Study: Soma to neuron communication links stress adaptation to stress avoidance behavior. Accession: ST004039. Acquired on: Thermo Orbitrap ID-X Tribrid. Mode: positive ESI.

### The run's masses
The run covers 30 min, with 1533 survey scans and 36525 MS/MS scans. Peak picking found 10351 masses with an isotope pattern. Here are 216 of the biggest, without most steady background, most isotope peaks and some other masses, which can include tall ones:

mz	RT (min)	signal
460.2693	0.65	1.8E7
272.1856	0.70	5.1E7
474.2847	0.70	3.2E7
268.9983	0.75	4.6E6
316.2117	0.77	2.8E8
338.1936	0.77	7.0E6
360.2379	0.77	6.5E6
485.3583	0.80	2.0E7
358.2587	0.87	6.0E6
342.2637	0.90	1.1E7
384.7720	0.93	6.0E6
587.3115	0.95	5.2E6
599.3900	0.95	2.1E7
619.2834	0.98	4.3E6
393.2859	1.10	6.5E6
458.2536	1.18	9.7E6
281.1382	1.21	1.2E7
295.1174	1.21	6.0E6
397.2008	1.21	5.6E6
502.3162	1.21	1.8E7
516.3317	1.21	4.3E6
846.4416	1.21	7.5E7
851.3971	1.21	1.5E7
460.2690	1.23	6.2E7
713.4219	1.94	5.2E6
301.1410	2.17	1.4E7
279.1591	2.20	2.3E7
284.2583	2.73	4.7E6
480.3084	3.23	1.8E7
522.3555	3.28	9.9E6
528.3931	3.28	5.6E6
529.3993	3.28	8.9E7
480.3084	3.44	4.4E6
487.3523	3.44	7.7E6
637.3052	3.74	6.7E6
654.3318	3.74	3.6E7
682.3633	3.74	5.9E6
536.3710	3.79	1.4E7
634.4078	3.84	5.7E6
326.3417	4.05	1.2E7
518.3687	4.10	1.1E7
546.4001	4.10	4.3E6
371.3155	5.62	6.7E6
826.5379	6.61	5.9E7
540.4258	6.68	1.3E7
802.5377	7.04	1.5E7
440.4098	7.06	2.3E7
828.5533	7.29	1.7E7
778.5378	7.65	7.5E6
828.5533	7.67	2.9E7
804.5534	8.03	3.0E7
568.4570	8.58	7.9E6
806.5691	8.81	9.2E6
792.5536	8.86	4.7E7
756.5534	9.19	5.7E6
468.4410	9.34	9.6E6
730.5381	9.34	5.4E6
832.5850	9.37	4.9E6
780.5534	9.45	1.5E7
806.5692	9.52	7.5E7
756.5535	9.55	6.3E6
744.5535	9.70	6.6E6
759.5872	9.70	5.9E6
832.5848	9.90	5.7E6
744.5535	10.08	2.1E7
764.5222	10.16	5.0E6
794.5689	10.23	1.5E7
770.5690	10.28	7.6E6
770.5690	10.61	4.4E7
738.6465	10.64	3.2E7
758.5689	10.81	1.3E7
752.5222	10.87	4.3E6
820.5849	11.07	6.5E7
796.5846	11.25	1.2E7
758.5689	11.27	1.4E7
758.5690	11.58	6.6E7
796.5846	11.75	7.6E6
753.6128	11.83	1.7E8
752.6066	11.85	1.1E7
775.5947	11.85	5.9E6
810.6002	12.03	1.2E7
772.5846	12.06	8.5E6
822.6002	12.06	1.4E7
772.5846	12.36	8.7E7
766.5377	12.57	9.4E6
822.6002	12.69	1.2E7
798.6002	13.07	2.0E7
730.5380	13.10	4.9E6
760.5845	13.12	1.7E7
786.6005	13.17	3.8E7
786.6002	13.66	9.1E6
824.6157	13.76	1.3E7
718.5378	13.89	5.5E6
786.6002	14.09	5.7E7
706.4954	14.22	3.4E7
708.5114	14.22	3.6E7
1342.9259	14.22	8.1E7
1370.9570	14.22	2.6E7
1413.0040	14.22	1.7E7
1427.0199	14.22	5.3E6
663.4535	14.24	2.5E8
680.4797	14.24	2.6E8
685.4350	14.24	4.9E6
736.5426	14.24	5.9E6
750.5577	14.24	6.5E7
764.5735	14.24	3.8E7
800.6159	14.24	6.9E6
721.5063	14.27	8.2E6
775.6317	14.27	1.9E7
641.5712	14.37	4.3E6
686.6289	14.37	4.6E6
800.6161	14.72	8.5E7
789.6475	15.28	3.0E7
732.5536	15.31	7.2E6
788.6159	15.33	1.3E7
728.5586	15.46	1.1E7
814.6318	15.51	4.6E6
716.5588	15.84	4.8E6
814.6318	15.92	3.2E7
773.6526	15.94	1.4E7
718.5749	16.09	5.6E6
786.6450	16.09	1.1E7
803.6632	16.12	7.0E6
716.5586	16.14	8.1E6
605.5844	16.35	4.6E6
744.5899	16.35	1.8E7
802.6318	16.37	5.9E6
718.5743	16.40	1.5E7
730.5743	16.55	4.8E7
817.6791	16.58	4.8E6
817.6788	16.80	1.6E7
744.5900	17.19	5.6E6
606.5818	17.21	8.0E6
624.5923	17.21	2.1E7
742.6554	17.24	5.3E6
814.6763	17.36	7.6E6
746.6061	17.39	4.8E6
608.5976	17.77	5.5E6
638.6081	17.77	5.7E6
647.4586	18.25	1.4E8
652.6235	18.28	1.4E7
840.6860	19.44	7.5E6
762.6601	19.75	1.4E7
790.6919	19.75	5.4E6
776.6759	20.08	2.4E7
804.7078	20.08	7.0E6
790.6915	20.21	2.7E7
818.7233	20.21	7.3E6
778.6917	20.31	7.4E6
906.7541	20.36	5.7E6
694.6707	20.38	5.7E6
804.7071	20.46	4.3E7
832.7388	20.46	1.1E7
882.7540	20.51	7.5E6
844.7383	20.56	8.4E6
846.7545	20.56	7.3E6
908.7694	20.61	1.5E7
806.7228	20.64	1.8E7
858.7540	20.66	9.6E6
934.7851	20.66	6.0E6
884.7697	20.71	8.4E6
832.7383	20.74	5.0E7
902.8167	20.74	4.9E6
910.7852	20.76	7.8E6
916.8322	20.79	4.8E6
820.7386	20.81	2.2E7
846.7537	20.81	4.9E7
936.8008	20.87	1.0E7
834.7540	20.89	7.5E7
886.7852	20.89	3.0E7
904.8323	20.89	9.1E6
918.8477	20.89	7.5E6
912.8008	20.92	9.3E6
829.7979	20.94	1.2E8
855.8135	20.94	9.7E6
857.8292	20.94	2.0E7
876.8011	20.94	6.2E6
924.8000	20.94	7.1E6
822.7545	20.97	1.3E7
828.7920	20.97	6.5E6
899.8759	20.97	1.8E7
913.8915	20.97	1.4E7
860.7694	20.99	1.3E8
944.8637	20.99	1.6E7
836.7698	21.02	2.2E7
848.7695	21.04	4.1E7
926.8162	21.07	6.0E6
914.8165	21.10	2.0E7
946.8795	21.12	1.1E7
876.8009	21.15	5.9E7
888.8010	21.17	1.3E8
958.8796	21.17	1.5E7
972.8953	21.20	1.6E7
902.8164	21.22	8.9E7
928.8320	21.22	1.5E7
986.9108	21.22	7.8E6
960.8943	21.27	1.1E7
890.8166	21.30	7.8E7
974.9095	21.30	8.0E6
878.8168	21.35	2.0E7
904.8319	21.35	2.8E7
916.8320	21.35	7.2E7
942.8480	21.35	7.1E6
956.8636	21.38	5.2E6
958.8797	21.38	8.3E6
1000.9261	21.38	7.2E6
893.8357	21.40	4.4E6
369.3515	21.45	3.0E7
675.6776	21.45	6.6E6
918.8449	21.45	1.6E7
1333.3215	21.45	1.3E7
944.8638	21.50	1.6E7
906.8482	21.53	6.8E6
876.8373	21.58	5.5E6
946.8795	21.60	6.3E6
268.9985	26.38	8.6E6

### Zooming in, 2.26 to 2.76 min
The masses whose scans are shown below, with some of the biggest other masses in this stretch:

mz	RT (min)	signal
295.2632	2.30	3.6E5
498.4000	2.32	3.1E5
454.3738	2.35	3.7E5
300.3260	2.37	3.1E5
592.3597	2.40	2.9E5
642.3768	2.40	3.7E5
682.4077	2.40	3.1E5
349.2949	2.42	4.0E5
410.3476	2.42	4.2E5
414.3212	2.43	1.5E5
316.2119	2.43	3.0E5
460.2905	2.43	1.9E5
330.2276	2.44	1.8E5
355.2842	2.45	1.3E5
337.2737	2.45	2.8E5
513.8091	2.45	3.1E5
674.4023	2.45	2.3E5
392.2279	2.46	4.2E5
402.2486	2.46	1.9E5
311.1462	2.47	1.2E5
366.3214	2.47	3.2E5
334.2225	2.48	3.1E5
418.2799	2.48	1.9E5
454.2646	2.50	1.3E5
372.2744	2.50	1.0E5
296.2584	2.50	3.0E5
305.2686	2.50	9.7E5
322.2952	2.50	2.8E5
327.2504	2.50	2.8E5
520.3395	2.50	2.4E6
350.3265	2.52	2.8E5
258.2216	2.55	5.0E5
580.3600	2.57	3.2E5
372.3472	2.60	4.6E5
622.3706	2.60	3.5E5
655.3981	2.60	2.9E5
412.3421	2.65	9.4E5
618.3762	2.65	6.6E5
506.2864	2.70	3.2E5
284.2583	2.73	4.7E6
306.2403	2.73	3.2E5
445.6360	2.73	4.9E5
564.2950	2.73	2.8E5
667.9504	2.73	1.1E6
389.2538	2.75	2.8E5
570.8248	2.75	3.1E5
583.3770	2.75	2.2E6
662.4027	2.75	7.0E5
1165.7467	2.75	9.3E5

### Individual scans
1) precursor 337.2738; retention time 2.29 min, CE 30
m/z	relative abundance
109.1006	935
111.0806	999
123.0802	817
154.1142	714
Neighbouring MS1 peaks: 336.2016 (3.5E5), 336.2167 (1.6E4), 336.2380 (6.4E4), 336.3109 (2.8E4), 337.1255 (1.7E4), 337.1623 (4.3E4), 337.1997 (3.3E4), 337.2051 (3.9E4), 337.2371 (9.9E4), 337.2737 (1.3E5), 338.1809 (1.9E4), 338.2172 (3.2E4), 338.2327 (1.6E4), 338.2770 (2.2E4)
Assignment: The ion is C21H37O3+.
Ranked candidates for C21H36O3 [M+H]+: 4-hydroxy-5-methyl-6-pentadecylpyran-2-one, CCCCCCCCCCCCCCCc1oc(=O)cc(O)c1C: 0.09 | Plakortone C, CCC=CC(CC)CC(C)CC1(CC)CC2(CC)OC(=O)CC2O1: 0.08 | not listed: 0.83
Peaks: 123.0802: C8H11O+ | 111.0806: C7H11O+ | 109.1006: C8H13+

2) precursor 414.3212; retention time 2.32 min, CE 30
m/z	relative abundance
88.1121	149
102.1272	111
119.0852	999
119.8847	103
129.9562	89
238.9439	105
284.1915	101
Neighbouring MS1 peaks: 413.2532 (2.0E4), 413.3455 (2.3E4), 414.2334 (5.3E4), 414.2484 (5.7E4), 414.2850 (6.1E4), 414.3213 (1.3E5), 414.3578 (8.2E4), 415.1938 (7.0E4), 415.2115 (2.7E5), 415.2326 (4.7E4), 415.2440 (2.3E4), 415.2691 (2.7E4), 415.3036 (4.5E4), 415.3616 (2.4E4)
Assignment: Ion formula probably C23H44NO5+. The spectrum may be mixed.
Peaks: 119.0852: C9H11+ | 102.1272: C6H16N+ | 88.1121: C5H14N+

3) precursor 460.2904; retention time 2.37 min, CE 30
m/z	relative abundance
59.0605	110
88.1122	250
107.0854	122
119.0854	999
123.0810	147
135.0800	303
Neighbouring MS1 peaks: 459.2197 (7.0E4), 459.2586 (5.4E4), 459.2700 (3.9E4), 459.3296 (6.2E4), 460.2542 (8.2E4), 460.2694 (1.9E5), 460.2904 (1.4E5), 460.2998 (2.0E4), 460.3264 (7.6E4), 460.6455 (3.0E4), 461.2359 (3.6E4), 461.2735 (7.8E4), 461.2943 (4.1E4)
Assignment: Low-mass fragments fit 135.0800 C9H11O+, 119.0854 C9H11+, 107.0854 C8H11+, 88.1122 C5H14N+, 59.0605 C2H7N2+. The spectrum may be mixed.

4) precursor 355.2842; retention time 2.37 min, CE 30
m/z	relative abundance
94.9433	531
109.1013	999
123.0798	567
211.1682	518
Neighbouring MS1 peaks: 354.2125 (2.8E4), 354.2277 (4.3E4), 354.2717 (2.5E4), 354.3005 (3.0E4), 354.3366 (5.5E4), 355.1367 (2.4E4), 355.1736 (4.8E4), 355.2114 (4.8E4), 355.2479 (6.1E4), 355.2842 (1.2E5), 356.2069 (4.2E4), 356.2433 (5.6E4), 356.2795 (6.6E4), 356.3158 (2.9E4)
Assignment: Ion formula probably C21H39O4+. The spectrum may be mixed.
Ranked candidates for C21H38O4 [M+H]+: Rioprostil, CCCCC(C)(O)CC=CC1C(O)CC(=O)C1CCCCCCCO: 0.25 | 1,5-bis(oxolan-2-yl)pentan-3-yl octanoate, CCCCCCCC(=O)OC(CCC1CCCO1)CCC1CCCO1: 0.04 | not listed: 0.71
Peaks: 211.1682: C13H23O2+ | 123.0798: C8H11O+ | 109.1013: C8H13+

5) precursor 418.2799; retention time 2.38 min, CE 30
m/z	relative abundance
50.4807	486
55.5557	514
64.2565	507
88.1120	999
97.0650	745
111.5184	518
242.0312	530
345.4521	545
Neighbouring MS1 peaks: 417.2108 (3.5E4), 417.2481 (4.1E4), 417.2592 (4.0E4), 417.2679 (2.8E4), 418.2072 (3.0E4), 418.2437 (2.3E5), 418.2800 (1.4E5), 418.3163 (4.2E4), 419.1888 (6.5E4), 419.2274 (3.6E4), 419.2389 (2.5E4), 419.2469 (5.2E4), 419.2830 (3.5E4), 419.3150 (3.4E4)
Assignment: The ion is C21H40NO7+. A better scan would help confirm this. Some main peaks are unassigned, so the spectrum may be mixed. The spectrum may be mixed.

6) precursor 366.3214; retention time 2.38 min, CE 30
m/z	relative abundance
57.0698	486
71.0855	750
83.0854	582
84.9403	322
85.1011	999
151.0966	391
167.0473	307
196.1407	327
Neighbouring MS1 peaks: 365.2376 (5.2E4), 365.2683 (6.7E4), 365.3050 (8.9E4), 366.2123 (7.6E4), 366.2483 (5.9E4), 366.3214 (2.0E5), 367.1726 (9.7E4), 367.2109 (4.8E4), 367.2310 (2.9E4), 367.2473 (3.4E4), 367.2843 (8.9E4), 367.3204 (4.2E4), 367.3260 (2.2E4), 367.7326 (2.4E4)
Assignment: The ion is C19H44NO5+. Another ion of the same compound would help confirm this.
Peaks: 151.0966: C6H15O4+ | 85.1011: C6H13+ | 83.0854: C6H11+ | 71.0855: C5H11+ | 57.0698: C4H9+

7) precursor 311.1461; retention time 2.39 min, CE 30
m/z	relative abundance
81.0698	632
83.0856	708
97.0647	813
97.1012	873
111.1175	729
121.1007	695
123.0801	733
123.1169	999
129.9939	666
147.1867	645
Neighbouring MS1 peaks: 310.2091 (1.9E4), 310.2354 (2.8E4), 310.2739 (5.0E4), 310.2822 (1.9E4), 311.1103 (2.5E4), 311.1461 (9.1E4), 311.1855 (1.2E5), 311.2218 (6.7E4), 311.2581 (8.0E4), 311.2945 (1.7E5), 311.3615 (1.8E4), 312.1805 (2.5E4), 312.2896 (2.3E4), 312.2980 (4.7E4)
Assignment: The ion is C14H24NaO6+. Another ion of the same compound would help confirm this.
Peaks: 123.1169: C9H15+ | 123.0801: C8H11O+ | 121.1007: C9H13+ | 111.1175: C8H15+ | 97.1012: C7H13+ | 97.0647: C6H9O+ | 83.0856: C6H11+ | 81.0698: C6H9+

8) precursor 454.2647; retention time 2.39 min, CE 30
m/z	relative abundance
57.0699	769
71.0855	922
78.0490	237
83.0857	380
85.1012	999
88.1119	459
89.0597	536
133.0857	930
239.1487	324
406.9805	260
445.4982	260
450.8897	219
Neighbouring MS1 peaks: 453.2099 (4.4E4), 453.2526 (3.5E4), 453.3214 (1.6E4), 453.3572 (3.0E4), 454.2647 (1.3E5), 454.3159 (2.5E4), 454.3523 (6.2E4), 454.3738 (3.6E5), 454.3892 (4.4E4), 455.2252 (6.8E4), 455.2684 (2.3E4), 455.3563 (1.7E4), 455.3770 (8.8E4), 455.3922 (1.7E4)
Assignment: Candidate ion formulas, none certain: C20H40NO10+ 0.90. Under C20H40NO10+: peaks explained: 239.1487 C10H23O6+, 133.0857 C6H13O3+, 89.0597 C4H9O2+, 85.1012 C6H13+, 83.0857 C6H11+, 71.0855 C5H11+, 57.0699 C4H9+. The spectrum may be mixed.

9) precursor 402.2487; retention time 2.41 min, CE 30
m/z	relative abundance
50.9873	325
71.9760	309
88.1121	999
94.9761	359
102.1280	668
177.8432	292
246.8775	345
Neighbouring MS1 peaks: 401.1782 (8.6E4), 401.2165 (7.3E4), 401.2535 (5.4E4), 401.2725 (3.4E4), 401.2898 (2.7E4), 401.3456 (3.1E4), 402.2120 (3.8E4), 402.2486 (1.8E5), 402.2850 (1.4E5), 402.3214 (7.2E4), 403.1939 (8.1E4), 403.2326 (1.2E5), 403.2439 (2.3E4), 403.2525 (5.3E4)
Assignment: Ion formula probably C20H36NO7+. A better scan would help confirm this. The spectrum may be mixed.
Peaks: 102.1280: C6H16N+ | 88.1121: C5H14N+

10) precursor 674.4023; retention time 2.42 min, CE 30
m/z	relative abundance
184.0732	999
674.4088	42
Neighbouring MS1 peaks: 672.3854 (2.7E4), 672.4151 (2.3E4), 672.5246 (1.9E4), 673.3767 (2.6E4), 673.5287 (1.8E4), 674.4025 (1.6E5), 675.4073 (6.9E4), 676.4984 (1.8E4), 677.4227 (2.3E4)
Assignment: Likely the lipid PS 28:3 (C34H60NO10P, [M+H]+). A better scan would help confirm this.
Peaks: 674.4088: precursor | 184.0732: C5H15NO4P+

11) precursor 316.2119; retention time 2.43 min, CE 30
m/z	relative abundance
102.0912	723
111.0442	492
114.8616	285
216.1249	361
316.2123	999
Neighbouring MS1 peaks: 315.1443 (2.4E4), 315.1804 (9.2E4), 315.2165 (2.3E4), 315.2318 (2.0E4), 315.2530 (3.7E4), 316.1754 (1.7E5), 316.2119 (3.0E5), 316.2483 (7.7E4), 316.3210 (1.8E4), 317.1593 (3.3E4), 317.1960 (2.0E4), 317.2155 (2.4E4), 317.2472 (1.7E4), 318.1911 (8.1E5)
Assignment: The ion is C16H30NO5+. A better scan would help confirm this.
Ranked candidates for C16H29NO5 [M+H]+: COC(=O)CCC(=O)OCCN1C(C)(C)CC(O)CC1(C)C: 0.13 | not listed: 0.87
Peaks: 316.2123: precursor | 111.0442: C6H7O2+ | 102.0912: C5H12NO+

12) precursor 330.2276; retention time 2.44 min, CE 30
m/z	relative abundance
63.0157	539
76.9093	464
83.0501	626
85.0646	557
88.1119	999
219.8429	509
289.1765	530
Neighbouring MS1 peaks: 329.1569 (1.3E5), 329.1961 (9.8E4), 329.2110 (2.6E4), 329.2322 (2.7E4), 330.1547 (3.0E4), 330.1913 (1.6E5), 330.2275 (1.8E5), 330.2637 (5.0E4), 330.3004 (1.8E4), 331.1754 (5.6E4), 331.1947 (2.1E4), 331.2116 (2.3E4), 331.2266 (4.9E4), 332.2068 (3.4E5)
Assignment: Ion formula probably C17H32NO5+. The spectrum may be mixed.

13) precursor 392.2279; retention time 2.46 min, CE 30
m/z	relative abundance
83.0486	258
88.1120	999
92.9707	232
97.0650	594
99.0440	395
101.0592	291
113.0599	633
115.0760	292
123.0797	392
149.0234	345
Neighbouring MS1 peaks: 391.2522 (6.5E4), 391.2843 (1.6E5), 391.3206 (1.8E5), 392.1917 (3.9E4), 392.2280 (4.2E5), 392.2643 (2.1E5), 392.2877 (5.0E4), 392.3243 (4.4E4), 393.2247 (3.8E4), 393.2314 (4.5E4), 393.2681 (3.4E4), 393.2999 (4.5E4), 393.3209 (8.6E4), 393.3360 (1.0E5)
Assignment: Ion formula probably C18H34NO8+.
Peaks: 149.0234: C8H5O3+ | 123.0797: C8H11O+ | 115.0760: C6H11O2+ | 113.0599: C6H9O2+ | 101.0592: C5H9O2+ | 99.0440: C5H7O2+ | 97.0650: C6H9O+ | 88.1120: C5H14N+ | 83.0486: C5H7O+

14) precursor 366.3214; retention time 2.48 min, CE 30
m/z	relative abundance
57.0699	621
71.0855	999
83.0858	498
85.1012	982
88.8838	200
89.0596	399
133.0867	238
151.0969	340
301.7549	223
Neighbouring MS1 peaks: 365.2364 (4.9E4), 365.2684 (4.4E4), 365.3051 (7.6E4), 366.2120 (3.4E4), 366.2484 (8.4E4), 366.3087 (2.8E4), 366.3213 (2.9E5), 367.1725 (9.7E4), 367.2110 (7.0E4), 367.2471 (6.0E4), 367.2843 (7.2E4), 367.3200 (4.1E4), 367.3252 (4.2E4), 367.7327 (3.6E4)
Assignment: C19H44NO5+; most likely C19H40O5 as [M+NH4]+. No structure assigned. Class: Organooxygen compounds.
Ranked candidates for C19H40O5 [M+NH4]+: 2-[2-[2-(2-undecoxyethoxy)ethoxy]ethoxy]ethanol, CCCCCCCCCCCOCCOCCOCCOCCO: 0.11 | CCCCCCCCCCOCC(C)OCCOCCOCCO (in silico): 0.06 | 2-[2-[2-[2-(3-methyldecoxy)ethoxy]ethoxy]ethoxy]ethanol, CCCCCCCC(C)CCOCCOCCOCCOCCO: 0.05 | 2-[2-[2-[2-(4-methyldecoxy)ethoxy]ethoxy]ethoxy]ethanol, CCCCCCC(C)CCCOCCOCCOCCOCCO: 0.04 | not listed: 0.74
Peaks: 151.0969: C6H15O4+ | 85.1012: C6H13+ | 83.0858: C6H11+ | 71.0855: C5H11+ | 57.0699: C4H9+

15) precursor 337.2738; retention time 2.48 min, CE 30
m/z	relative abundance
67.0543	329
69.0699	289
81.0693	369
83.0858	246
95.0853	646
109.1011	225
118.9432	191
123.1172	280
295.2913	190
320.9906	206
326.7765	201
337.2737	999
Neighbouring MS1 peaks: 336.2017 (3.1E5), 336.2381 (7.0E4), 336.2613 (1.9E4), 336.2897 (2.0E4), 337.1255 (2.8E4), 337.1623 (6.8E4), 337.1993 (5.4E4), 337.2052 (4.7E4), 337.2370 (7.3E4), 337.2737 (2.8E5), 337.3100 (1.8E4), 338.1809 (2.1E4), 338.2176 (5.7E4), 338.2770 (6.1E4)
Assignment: The ion is C21H37O3+. May be an in-source fragment.
Peaks: 337.2737: precursor | 123.1172: C9H15+ | 109.1011: C8H13+ | 95.0853: C7H11+ | 83.0858: C6H11+ | 81.0693: C6H9+ | 69.0699: C5H9+ | 67.0543: C5H7+

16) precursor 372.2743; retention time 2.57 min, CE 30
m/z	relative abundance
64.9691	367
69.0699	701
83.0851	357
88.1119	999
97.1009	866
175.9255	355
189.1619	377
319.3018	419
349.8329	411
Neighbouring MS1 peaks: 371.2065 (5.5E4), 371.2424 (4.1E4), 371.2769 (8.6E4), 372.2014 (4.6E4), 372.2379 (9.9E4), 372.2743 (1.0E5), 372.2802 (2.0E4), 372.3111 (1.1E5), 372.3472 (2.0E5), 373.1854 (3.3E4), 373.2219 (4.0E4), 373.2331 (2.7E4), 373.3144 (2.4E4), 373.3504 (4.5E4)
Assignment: Ion formula probably C20H38NO5+. The spectrum may be mixed.
Peaks: 97.1009: C7H13+ | 88.1119: C5H14N+ | 83.0851: C6H11+ | 69.0699: C5H9+

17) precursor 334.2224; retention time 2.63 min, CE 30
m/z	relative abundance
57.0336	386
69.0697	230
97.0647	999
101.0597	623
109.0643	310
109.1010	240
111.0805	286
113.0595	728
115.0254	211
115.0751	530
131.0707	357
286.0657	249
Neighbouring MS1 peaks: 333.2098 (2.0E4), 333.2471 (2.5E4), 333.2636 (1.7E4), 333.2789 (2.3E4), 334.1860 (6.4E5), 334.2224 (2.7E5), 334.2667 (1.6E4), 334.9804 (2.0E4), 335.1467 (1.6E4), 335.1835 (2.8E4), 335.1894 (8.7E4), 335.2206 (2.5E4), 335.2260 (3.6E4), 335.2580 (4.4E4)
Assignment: The ion is C16H32NO6+.
Peaks: 131.0707: C6H11O3+ | 115.0751: C6H11O2+ | 113.0595: C6H9O2+ | 111.0805: C7H11O+ | 109.1010: C8H13+ | 109.0643: C7H9O+ | 101.0597: C5H9O2+ | 97.0647: C6H9O+ | 69.0697: C5H9+ | 57.0336: C3H5O+

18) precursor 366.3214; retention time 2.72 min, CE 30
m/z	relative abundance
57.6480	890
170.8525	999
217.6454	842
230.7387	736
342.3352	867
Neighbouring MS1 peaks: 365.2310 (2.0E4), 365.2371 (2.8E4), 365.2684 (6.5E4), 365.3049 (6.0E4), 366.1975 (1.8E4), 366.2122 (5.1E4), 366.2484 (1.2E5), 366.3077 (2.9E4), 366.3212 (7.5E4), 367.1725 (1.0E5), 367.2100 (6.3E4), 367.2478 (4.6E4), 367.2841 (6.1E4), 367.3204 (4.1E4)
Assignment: Ion formula probably C19H44NO5+. A better scan would help confirm this. Some main peaks are unassigned, so the spectrum may be mixed. The spectrum may be mixed.

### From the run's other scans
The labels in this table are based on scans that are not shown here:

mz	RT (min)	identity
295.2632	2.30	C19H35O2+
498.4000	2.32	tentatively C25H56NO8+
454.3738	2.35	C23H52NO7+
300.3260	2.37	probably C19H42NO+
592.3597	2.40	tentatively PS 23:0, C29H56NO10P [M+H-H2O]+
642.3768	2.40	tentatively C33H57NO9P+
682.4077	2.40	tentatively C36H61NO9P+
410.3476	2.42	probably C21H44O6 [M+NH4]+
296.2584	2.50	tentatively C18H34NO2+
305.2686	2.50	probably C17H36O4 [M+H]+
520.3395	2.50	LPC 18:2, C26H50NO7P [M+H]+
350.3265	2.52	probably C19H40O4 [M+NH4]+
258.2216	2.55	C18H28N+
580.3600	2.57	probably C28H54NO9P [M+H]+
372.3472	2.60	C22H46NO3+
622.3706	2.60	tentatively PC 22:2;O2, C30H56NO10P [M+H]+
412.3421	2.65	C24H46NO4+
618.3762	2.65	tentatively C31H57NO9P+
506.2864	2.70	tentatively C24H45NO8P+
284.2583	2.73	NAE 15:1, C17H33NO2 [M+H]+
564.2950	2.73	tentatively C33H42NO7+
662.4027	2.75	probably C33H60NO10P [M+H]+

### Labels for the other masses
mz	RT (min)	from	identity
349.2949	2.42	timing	probably [M+H]+ of the molecule that gives 366.3214 (C19H40O5)
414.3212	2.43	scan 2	tentatively C23H44NO5+ (the spectrum may be mixed)
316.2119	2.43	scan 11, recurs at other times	probably C16H30NO5+ (perhaps background, or a peak's tail)
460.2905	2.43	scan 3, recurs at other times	unknown (perhaps background, or a peak's tail)
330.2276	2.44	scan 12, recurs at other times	tentatively C17H32NO5+ (the spectrum may be mixed) (perhaps background, or a peak's tail)
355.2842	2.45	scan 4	tentatively C21H39O4+ (the spectrum may be mixed)
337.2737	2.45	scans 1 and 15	C21H37O3+
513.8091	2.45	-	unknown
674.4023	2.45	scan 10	likely PS 28:3, C34H60NO10P [M+H]+
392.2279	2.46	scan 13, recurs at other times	tentatively C18H34NO8+ (perhaps background, or a peak's tail)
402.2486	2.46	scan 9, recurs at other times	tentatively C20H36NO7+ (the spectrum may be mixed) (perhaps background, or a peak's tail)
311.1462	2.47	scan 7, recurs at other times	probably C14H24NaO6+ (perhaps background, or a peak's tail)
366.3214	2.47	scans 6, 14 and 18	probably C19H40O5 [M+NH4]+
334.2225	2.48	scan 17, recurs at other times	C16H32NO6+ (perhaps background, or a peak's tail)
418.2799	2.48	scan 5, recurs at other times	probably C21H40NO7+ (the spectrum may be mixed) (perhaps background, or a peak's tail)
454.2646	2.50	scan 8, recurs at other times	unknown (perhaps background, or a peak's tail)
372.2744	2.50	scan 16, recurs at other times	tentatively C20H38NO5+ (the spectrum may be mixed) (perhaps background, or a peak's tail)
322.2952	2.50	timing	probably [M+NH4]+ of the molecule that gives 305.2686 (C17H36O4)
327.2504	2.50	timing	probably [M+Na]+ of the molecule that gives 305.2686 (C17H36O4)
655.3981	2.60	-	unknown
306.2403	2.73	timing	probably [M+Na]+ of the molecule that gives 284.2583 (NAE 15:1)
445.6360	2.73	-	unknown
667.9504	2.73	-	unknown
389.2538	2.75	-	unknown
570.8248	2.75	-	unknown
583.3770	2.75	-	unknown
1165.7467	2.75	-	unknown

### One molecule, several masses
- At 2.47 min, 2 masses probably come from one molecule, C19H40O5: 366.3214 [M+NH4]+ and 349.2949 [M+H]+.
- At 2.50 min, 3 masses probably come from one molecule, C17H36O4: 305.2686 [M+H]+, 327.2504 [M+Na]+ and 322.2952 [M+NH4]+.
- At 2.73 min, 2 masses probably come from one molecule, NAE 15:1 (C17H33NO2): 284.2583 [M+H]+ and 306.2403 [M+Na]+.